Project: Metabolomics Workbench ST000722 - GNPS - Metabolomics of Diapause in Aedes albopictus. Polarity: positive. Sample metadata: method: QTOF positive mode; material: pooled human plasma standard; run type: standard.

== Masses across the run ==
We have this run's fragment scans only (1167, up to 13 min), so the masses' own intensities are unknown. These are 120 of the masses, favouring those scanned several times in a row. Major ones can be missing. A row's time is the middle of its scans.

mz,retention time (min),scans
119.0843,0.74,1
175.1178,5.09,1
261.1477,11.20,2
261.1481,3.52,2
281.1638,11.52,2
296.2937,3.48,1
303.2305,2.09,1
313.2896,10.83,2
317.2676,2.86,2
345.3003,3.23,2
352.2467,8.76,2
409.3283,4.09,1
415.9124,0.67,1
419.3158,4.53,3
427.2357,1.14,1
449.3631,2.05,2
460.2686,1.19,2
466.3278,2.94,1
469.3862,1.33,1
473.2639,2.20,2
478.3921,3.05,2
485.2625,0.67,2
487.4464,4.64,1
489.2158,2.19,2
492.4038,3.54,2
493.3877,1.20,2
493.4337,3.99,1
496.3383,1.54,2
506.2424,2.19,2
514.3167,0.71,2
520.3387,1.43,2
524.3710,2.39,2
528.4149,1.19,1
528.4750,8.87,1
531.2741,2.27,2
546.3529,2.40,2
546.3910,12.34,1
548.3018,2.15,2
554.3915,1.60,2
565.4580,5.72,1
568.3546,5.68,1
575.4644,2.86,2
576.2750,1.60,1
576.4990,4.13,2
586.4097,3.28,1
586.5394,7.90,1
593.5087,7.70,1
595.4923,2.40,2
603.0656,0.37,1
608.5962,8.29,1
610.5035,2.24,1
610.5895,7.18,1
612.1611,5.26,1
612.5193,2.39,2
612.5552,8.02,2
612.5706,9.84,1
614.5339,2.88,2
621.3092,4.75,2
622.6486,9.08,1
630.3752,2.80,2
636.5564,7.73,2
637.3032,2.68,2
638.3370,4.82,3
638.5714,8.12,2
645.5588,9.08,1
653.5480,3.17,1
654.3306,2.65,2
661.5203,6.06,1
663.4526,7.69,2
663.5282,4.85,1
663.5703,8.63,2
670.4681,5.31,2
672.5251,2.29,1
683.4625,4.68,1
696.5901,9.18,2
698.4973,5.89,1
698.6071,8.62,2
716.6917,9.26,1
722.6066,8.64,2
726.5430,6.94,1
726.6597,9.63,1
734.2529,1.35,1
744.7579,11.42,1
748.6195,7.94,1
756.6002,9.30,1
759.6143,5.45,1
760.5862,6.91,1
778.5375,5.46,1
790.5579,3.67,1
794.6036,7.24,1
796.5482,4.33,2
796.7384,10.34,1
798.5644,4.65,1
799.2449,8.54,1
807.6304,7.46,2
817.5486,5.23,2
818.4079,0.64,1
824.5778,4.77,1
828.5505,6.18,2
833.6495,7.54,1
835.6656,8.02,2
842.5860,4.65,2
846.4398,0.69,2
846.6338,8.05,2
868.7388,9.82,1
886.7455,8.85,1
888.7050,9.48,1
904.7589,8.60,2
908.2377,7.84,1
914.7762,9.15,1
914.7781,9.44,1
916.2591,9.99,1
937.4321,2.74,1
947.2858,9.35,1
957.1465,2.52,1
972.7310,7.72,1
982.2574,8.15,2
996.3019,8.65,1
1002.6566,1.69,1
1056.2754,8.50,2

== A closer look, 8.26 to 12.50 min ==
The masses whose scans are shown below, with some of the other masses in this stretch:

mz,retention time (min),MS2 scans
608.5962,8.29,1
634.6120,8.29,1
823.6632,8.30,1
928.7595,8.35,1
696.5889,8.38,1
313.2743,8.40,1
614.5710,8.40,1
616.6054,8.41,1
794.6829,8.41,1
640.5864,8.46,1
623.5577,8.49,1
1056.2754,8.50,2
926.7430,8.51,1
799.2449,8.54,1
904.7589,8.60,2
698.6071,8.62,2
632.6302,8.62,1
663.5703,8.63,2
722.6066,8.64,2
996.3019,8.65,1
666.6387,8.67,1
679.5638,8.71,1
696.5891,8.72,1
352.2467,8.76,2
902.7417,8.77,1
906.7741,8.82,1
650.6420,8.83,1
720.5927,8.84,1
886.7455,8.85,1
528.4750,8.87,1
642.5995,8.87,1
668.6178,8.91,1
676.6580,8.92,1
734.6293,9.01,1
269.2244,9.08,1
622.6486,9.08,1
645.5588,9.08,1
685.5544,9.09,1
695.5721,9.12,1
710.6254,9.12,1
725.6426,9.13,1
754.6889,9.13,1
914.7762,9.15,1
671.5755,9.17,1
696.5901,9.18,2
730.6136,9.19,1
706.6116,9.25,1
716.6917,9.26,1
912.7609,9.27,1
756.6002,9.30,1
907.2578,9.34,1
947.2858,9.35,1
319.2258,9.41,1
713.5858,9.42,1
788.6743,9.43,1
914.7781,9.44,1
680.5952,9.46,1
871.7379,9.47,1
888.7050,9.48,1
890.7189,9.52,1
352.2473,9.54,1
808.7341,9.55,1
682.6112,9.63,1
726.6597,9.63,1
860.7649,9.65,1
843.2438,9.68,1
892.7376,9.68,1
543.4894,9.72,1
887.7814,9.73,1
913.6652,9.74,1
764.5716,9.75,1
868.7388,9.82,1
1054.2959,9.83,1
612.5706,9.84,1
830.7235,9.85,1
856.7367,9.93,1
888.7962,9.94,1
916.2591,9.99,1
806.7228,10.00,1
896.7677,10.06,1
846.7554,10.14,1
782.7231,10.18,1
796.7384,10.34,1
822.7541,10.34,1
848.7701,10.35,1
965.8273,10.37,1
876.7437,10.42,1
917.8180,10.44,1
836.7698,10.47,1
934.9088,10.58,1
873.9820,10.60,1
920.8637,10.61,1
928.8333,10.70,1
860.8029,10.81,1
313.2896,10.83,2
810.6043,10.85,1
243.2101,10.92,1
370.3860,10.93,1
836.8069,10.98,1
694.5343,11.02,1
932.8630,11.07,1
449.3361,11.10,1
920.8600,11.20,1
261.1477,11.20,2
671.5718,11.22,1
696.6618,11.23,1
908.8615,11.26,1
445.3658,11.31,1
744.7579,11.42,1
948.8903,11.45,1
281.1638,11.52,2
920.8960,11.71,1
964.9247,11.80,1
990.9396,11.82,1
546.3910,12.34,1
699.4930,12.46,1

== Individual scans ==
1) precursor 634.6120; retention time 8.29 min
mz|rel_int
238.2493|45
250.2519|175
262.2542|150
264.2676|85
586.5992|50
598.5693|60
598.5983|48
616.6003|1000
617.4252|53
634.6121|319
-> C41H80NO3+; most likely C41H79NO3 as [M+H]+. No structure assigned.
Peak formulas, by exact mass:
- 634.6121 = precursor
- 616.6003 = C41H78NO2+
- 264.2676 = C18H34N+
- 262.2542 = C18H32N+
- 250.2519 = C17H32N+

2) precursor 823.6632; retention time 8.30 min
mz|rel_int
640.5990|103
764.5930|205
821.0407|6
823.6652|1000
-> C46H93N2NaO6P+; most likely C46H93N2O6P as [M+Na]+. No structure assigned. Likely class: Sphingolipids.
Peak formulas, by exact mass:
- 823.6652 = precursor
- 764.5930 = C43H84NNaO6P+

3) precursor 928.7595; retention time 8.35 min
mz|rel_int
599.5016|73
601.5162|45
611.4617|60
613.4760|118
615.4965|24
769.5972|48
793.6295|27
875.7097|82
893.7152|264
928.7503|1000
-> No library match. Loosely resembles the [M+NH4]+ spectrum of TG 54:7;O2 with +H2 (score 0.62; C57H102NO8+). No confident formula.

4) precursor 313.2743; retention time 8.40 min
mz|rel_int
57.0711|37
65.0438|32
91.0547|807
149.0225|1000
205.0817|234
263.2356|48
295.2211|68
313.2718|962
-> Ion formula C19H37O3+; adduct and structure open. May be an in-source fragment.

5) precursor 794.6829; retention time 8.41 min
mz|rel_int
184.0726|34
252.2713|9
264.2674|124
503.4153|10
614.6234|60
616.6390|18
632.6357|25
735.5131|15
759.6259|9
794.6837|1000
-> C48H92NO7+; most likely C48H93NO8 as [M+H-H2O]+. No structure assigned.
Peak formulas, by exact mass:
- 794.6837 = precursor
- 632.6357 = C42H82NO2+
- 616.6390 = C42H82NO+
- 614.6234 = C42H80NO+
- 264.2674 = C18H34N+

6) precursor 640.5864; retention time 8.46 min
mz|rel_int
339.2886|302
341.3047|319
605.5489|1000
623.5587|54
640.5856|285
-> C39H78NO5+; most likely C39H74O5 as [M+NH4]+. No structure assigned. Likely class: Glycerolipids.
Peak formulas, by exact mass:
- 640.5856 = precursor
- 623.5587 = C39H75O5+
- 605.5489 = C39H73O4+
- 341.3047 = C21H41O3+
- 339.2886 = C21H39O3+

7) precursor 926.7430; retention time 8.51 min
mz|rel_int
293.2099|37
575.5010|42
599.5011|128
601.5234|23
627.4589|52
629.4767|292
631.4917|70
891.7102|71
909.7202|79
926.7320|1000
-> Ion formula C55H101NNaO8+; adduct and structure open. This ion alone may not settle the call.
Peak formulas, by exact mass:
- 926.7320 = precursor
- 909.7202 = C55H98NaO8+
- 627.4589 = C37H64NaO6+

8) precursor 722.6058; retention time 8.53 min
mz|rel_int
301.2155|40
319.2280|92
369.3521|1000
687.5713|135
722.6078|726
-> [M+NH4]+ of CE 20:4;O2, C47H76O4.
Peak formulas, by exact mass:
- 722.6078 = precursor
- 687.5713 = C47H75O3+
- 369.3521 = C27H45+
- 319.2280 = C20H31O3+

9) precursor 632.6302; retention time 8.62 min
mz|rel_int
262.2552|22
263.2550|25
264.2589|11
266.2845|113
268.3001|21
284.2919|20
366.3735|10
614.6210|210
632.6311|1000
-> Ion formula C42H82NO2+; adduct and structure open.
Peak formulas, by exact mass:
- 632.6311 = precursor
- 614.6210 = C42H80NO+
- 366.3735 = C24H48NO+
- 268.3001 = C18H38N+
- 266.2845 = C18H36N+

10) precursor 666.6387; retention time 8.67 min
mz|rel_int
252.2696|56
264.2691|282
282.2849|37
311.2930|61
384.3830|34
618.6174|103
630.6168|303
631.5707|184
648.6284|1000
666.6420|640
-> [M+H]+ of Cer 42:1;O3, C42H83NO4.
Peak formulas, by exact mass:
- 666.6420 = precursor
- 648.6284 = C42H82NO3+
- 630.6168 = C42H80NO2+
- 618.6174 = C41H80NO2+
- 311.2930 = C20H39O2+
- 264.2691 = C18H34N+
- 252.2696 = C17H34N+

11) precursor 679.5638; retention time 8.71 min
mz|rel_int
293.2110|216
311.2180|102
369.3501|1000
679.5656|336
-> Ion formula C45H75O4+; adduct and structure open. Likely class: Steroids and steroid derivatives.
Peak formulas, by exact mass:
- 679.5656 = precursor
- 369.3501 = C27H45+
- 293.2110 = C18H29O3+

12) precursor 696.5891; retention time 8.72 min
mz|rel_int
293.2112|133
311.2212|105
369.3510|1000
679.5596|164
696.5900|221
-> C45H78NO4+; most likely C45H74O4 as [M+NH4]+. No structure assigned. Likely class: Steroids and steroid derivatives.
Peak formulas, by exact mass:
- 696.5900 = precursor
- 369.3510 = C27H45+
- 311.2212 = C18H31O4+
- 293.2112 = C18H29O3+

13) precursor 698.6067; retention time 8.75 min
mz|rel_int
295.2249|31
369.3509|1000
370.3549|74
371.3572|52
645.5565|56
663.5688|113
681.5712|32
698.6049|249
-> C45H80NO4+; most likely C45H76O4 as [M+NH4]+. No structure assigned. Likely class: Steroids and steroid derivatives.
Peak formulas, by exact mass:
- 698.6049 = precursor
- 663.5688 = C45H75O3+
- 645.5565 = C45H73O2+
- 369.3509 = C27H45+

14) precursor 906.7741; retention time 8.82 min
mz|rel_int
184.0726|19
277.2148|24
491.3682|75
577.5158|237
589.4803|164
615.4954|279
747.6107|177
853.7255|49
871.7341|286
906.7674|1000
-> Formula only (level 4): C55H100O8, [M+NH4]+.
Peak formulas, by exact mass:
- 906.7674 = precursor
- 871.7341 = C55H99O7+
- 853.7255 = C55H97O6+
- 747.6107 = C46H83O7+
- 589.4803 = C37H65O5+
- 577.5158 = C37H69O4+
- 491.3682 = C37H47+
- 277.2148 = C18H29O2+

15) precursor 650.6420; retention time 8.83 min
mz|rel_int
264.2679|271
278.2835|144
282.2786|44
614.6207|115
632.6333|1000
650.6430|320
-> C42H84NO3+; most likely C42H83NO3 as [M+H]+. No structure assigned. Likely class: Sphingolipids.
Peak formulas, by exact mass:
- 650.6430 = precursor
- 632.6333 = C42H82NO2+
- 614.6207 = C42H80NO+
- 282.2786 = C18H36NO+
- 278.2835 = C19H36N+
- 264.2679 = C18H34N+

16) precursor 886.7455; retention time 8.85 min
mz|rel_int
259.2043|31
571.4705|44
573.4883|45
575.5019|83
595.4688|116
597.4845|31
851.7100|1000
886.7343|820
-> Ion formula probably C55H100NO7+.
Peak formulas, by exact mass:
- 851.7100 = C55H95O6+
- 575.5019 = C37H67O4+
- 573.4883 = C37H65O4+
- 571.4705 = C37H63O4+

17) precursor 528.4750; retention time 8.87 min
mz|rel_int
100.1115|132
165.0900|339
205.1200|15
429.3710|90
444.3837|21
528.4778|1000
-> Ion formula probably C35H62NO2+. Likely class: Prenol lipids.
Peak formulas, by exact mass:
- 528.4778 = precursor
- 444.3837 = C29H50NO2+
- 429.3710 = C29H49O2+
- 165.0900 = C10H13O2+
- 100.1115 = C6H14N+

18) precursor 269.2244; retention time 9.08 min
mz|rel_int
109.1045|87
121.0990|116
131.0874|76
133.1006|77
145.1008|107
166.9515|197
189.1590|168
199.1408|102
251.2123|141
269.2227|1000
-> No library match. No confident formula. Low-mass fragments fit 145.1008 C11H13+, 133.1006 C10H13+.

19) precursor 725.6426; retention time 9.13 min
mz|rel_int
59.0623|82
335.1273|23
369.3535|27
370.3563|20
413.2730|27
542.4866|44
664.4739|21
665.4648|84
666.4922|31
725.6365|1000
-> Ion formula probably C43H85N2O6+. This ion alone may not settle the call.

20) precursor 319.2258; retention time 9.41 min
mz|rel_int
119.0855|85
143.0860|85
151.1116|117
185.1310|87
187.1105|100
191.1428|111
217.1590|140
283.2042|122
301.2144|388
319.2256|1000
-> A weak lead: FA 20:5;O, C20H30O3, [M+H]+.
Peak formulas, by exact mass:
- 319.2256 = precursor
- 301.2144 = C20H29O2+
- 283.2042 = C20H27O+
- 217.1590 = C15H21O+
- 191.1428 = C13H19O+
- 187.1105 = C13H15O+
- 151.1116 = C10H15O+
- 143.0860 = C11H11+
- 119.0855 = C9H11+

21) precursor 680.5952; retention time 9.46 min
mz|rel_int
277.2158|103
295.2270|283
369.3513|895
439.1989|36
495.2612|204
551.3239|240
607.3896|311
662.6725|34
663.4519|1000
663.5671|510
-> Ion formula C45H78NO3+; adduct and structure open. Likely class: Steroids and steroid derivatives.
Peak formulas, by exact mass:
- 663.5671 = C45H75O3+
- 369.3513 = C27H45+
- 295.2270 = C18H31O3+
- 277.2158 = C18H29O2+

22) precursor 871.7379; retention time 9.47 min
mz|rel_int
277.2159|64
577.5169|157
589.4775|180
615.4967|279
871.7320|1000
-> Ion formula probably C55H99O7+.
Peak formulas, by exact mass:
- 871.7320 = precursor
- 615.4967 = C39H67O5+
- 577.5169 = C37H69O4+
- 277.2159 = C18H29O2+

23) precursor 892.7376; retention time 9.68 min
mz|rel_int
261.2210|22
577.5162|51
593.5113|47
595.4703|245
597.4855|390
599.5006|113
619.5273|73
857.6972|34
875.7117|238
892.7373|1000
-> [M+NH4]+ of TG 54:8, C57H94O6 (rule-based lipid annotation).
Peak formulas, by exact mass:
- 892.7373 = precursor
- 875.7117 = C57H95O6+
- 857.6972 = C57H93O5+
- 619.5273 = C39H71O5+
- 599.5006 = C39H67O4+
- 597.4855 = C39H65O4+
- 595.4703 = C39H63O4+
- 593.5113 = C37H69O5+
- 577.5162 = C37H69O4+
- 261.2210 = C18H29O+

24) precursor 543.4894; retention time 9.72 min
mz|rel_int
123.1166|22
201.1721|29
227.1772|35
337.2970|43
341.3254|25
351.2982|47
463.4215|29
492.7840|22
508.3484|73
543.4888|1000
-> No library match. No confident formula. Low-mass fragments fit 123.1166 C9H15+.

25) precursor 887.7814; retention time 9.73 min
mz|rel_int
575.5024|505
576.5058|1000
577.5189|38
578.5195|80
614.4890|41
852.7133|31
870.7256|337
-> Ion formula probably C56H104NO6+. The selected precursor is its M+1 isotope peak.

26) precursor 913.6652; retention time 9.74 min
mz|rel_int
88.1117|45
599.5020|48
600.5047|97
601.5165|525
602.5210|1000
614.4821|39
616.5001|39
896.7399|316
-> Comes out with scan 23, and together they fit one molecule, C57H94O6, as [M+NH4]+ there and [M+K]+ here. So this ion is probably C57H94KO6+.
Peak formulas, by exact mass:
- 602.5210 = C41H71K+•
- 601.5165 = C39H69O4+
- 599.5020 = C39H67O4+

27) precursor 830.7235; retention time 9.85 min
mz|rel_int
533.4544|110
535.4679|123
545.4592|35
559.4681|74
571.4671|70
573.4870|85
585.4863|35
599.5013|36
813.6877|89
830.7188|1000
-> Ion formula C52H96NO6+; adduct and structure open. Likely class: Glycerolipids.
Peak formulas, by exact mass:
- 830.7188 = precursor
- 599.5013 = C39H67O4+
- 585.4863 = C38H65O4+
- 573.4870 = C37H65O4+
- 559.4681 = C36H63O4+
- 545.4592 = C35H61O4+
- 533.4544 = C34H61O4+

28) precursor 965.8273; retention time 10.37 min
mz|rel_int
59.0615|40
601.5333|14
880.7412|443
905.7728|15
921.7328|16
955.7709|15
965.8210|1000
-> Ion formula probably C61H109N2O6+. This ion alone may not settle the call.
Peak formulas, by exact mass:
- 965.8210 = precursor
- 880.7412 = C56H98NO6+

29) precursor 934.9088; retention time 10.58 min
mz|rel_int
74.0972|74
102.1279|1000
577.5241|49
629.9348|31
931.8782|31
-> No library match. No confident formula. Low-mass fragments fit 102.1279 C6H16N+, 74.0972 C4H12N+.

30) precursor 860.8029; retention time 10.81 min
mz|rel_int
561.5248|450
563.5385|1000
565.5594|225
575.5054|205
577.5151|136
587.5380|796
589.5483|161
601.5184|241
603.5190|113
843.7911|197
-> C55H106NO5+; most likely C55H102O5 as [M+NH4]+. No structure assigned. Likely class: Glycerolipids.
Peak formulas, by exact mass:
- 603.5190 = C38H69NO4+•
- 587.5380 = C39H71O3+
- 577.5151 = C37H69O4+
- 575.5054 = C37H67O4+
- 563.5385 = C37H71O3+
- 561.5248 = C37H69O3+

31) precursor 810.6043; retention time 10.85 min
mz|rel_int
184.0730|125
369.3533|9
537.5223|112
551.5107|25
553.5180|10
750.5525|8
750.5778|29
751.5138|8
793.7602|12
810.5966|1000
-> phosphatidylcholine; PC 38:4; C46H84NO8P; [M+H]+.
Peak formulas, by exact mass:
- 810.5966 = precursor
- 750.5778 = C44H81NO6P+
- 553.5180 = C35H69O4+
- 537.5223 = C35H69O3+
- 369.3533 = C27H45+
- 184.0730 = C5H15NO4P+

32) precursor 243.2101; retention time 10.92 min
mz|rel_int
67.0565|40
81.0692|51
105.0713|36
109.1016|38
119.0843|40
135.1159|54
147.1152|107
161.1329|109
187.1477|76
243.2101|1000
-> Ion formula C18H27+; adduct and structure open.
Peak formulas, by exact mass:
- 243.2101 = precursor
- 187.1477 = C14H19+
- 161.1329 = C12H17+
- 135.1159 = C10H15+
- 109.1016 = C8H13+
- 81.0692 = C6H9+

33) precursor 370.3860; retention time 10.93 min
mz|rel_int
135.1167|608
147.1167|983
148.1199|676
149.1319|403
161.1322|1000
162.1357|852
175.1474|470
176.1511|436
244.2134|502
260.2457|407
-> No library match. No confident formula. Low-mass fragments fit 161.1322 C12H17+, 149.1319 C11H17+, 147.1167 C11H15+, 135.1167 C10H15+.

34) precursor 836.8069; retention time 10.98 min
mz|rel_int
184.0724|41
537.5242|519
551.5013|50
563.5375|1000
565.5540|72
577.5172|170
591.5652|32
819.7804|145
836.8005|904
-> Ion formula probably C53H106NO5+.
Peak formulas, by exact mass:
- 836.8005 = precursor
- 819.7804 = C53H103O5+
- 565.5540 = C37H73O3+
- 563.5375 = C37H71O3+
- 551.5013 = C35H67O4+
- 537.5242 = C35H69O3+

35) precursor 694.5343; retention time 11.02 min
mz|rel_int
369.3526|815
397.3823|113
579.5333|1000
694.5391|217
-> Ion formula probably C37H77NO8P+.

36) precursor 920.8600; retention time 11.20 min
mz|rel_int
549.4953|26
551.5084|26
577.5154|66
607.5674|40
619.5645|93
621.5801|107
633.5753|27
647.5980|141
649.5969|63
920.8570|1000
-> Ion formula C58H114NO6+; adduct and structure open. Likely class: Glycerolipids.
Peak formulas, by exact mass:
- 920.8570 = precursor
- 647.5980 = C42H79O4+
- 621.5801 = C40H77O4+
- 619.5645 = C40H75O4+
- 607.5674 = C39H75O4+
- 577.5154 = C37H69O4+

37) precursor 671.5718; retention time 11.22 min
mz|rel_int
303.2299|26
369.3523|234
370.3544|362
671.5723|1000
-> A weak lead: CE 18:2, C45H76O2, [M+Na]+.
Peak formulas, by exact mass:
- 671.5723 = precursor
- 369.3523 = C27H45+

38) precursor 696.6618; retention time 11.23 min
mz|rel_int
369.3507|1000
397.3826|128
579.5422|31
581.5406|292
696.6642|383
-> Level 3: CE 20:1 | C47H82O2 | [M+NH4]+. Double-bond position and branching are not determined.
Peak formulas, by exact mass:
- 696.6642 = precursor
- 397.3826 = C29H49+
- 369.3507 = C27H45+

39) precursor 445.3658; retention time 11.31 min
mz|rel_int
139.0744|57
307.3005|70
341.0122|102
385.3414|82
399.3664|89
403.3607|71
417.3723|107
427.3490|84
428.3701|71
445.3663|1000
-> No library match. No confident formula. Neutral losses: CO to 417.3723.

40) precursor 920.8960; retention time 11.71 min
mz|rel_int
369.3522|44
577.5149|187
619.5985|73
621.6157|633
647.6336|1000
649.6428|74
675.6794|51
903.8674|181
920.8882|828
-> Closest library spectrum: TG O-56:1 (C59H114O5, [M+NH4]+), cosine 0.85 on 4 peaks; too weak to name it. No confident formula. Neutral losses: NH3 to 903.8674.

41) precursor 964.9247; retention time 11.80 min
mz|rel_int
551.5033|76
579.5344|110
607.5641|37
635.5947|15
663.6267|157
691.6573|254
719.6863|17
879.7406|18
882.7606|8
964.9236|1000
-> [M+NH4]+ of TG 58:0, C61H118O6 (rule-based lipid annotation).
Peak formulas, by exact mass:
- 964.9236 = precursor
- 719.6863 = C47H91O4+
- 691.6573 = C45H87O4+
- 663.6267 = C43H83O4+
- 635.5947 = C41H79O4+
- 607.5641 = C39H75O4+
- 579.5344 = C37H71O4+
- 551.5033 = C35H67O4+

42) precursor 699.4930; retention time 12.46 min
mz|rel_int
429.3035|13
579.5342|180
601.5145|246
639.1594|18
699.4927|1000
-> C37H73NaO8P+; most likely C37H73O8P as [M+Na]+. No structure assigned. Likely class: Glycerophospholipids.
Peak formulas, by exact mass:
- 699.4927 = precursor
- 601.5145 = C37H70NaO4+
- 579.5342 = C35H72NaO4+

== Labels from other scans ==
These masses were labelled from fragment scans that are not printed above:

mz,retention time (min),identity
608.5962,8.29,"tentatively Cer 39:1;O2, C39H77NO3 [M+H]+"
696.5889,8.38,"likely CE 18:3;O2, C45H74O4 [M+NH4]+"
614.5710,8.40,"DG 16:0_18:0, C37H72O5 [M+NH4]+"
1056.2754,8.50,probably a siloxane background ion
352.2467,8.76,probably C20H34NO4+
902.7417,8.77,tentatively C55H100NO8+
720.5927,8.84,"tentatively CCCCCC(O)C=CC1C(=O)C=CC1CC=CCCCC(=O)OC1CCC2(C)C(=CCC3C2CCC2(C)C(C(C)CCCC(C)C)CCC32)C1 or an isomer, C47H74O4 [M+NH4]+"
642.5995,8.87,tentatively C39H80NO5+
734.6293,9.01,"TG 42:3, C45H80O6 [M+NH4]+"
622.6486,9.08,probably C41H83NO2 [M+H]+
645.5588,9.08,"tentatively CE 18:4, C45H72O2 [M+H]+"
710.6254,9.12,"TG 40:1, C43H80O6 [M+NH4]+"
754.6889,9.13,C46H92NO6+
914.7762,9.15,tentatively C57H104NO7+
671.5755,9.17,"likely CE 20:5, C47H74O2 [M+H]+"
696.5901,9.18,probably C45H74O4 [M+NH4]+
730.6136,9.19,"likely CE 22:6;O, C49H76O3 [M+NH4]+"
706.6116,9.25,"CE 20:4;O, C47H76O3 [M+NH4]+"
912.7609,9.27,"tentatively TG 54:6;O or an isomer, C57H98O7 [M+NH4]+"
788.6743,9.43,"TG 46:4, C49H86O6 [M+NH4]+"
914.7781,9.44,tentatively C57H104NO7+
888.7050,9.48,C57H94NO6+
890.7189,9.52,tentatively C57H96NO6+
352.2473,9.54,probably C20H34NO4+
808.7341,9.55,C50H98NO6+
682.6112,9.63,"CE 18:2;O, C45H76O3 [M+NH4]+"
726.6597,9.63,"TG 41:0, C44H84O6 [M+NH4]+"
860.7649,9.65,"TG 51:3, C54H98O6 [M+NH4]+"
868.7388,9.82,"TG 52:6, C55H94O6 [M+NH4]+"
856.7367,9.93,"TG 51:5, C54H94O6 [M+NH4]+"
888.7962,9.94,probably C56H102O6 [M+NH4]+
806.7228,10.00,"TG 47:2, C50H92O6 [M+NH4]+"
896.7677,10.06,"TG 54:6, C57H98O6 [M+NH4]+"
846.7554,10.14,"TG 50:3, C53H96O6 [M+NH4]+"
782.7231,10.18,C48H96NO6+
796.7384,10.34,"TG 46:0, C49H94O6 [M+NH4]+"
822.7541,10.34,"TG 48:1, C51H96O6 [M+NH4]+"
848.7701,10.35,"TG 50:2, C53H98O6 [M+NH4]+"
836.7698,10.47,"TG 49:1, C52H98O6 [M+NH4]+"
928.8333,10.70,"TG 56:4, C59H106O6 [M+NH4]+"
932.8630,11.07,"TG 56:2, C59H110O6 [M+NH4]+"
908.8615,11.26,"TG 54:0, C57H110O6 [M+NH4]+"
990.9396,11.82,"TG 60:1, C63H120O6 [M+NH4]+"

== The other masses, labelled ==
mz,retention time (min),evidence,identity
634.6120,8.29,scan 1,probably C41H79NO3 [M+H]+
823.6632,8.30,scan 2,probably C46H93N2O6P [M+Na]+
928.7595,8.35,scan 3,unlabelled
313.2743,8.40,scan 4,probably C19H37O3+
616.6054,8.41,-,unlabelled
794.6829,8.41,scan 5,probably C48H93NO8 [M+H-H2O]+
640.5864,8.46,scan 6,probably C39H74O5 [M+NH4]+
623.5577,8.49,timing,probably [M+H]+ of the molecule that gives 640.5864 (C39H74O5)
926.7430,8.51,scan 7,probably C55H101NNaO8+
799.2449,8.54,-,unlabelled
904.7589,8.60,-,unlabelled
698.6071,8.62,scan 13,probably C45H76O4 [M+NH4]+
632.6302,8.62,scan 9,C42H82NO2+
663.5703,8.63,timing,probably [M+H-H2O]+ of the molecule that gives 698.6071 (C45H76O4)
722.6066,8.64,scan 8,"CE 20:4;O2, C47H76O4 [M+NH4]+"
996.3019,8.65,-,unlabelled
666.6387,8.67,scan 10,"Cer 42:1;O3, C42H83NO4 [M+H]+"
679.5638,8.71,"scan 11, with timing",probably [M+H]+ of the molecule that gives 696.5891 (C45H74O4)
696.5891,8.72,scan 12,probably C45H74O4 [M+NH4]+
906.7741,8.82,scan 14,probably C55H100O8 [M+NH4]+
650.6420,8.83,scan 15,probably C42H83NO3 [M+H]+
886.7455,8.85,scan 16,tentatively C55H100NO7+
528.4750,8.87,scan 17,tentatively C35H62NO2+
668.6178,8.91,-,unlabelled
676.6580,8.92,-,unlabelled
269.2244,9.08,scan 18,unlabelled
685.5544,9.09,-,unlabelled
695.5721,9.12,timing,probably [M+H-H2O]+ of the molecule that gives 730.6136 (likely CE 22:6;O)
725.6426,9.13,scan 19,tentatively C43H85N2O6+
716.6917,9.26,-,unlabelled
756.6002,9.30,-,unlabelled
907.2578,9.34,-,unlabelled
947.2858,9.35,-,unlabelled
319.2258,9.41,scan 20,"tentatively FA 20:5;O, C20H30O3 [M+H]+"
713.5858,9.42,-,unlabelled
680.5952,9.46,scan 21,C45H78NO3+
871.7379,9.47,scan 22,tentatively C55H99O7+
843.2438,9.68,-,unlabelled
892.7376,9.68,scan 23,"TG 54:8, C57H94O6 [M+NH4]+"
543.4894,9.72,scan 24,unlabelled
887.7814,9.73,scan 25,perhaps an isotope peak of C56H104NO6+
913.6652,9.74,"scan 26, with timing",probably [M+K]+ of the molecule that gives 892.7376 (TG 54:8)
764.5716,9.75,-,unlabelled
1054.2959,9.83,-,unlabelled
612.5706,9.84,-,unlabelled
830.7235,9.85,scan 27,C52H96NO6+
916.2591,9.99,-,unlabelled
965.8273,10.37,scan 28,tentatively C61H109N2O6+
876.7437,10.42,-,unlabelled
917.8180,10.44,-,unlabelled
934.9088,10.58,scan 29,unlabelled
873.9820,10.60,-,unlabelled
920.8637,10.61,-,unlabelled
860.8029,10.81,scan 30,probably C55H102O5 [M+NH4]+
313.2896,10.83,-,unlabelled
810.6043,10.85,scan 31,"PC 38:4, C46H84NO8P [M+H]+"
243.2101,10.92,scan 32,C18H27+
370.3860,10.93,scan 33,unlabelled
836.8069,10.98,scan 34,tentatively C53H106NO5+
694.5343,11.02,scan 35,tentatively C37H77NO8P+
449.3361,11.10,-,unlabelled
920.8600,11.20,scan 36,C58H114NO6+
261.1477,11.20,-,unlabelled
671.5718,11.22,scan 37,"tentatively CE 18:2, C45H76O2 [M+Na]+"
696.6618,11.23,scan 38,"CE 20:1, C47H82O2 [M+NH4]+"
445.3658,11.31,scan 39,unlabelled
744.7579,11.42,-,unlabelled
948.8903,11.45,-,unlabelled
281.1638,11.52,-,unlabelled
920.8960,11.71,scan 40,unlabelled
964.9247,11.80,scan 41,"TG 58:0, C61H118O6 [M+NH4]+"
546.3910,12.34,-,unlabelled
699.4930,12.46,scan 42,probably C37H73O8P [M+Na]+

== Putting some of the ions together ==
- At 8.46 min, 2 masses probably come from one molecule, C39H74O5: 640.5864 [M+NH4]+ and 623.5577 [M+H]+.
- At 8.62 min, 2 masses probably come from one molecule, C45H76O4: 698.6071 [M+NH4]+ and 663.5703 [M+H-H2O]+.
- At 8.72 min, 2 masses probably come from one molecule, C45H74O4: 696.5891 [M+NH4]+ and 679.5638 [M+H]+.
- At 9.19 min, 2 masses probably come from one molecule, likely CE 22:6;O (C49H76O3): 730.6136 [M+NH4]+ and 695.5721 [M+H-H2O]+.
- At 9.68 min, 2 masses probably come from one molecule, TG 54:8 (C57H94O6): 892.7376 [M+NH4]+ and 913.6652 [M+K]+.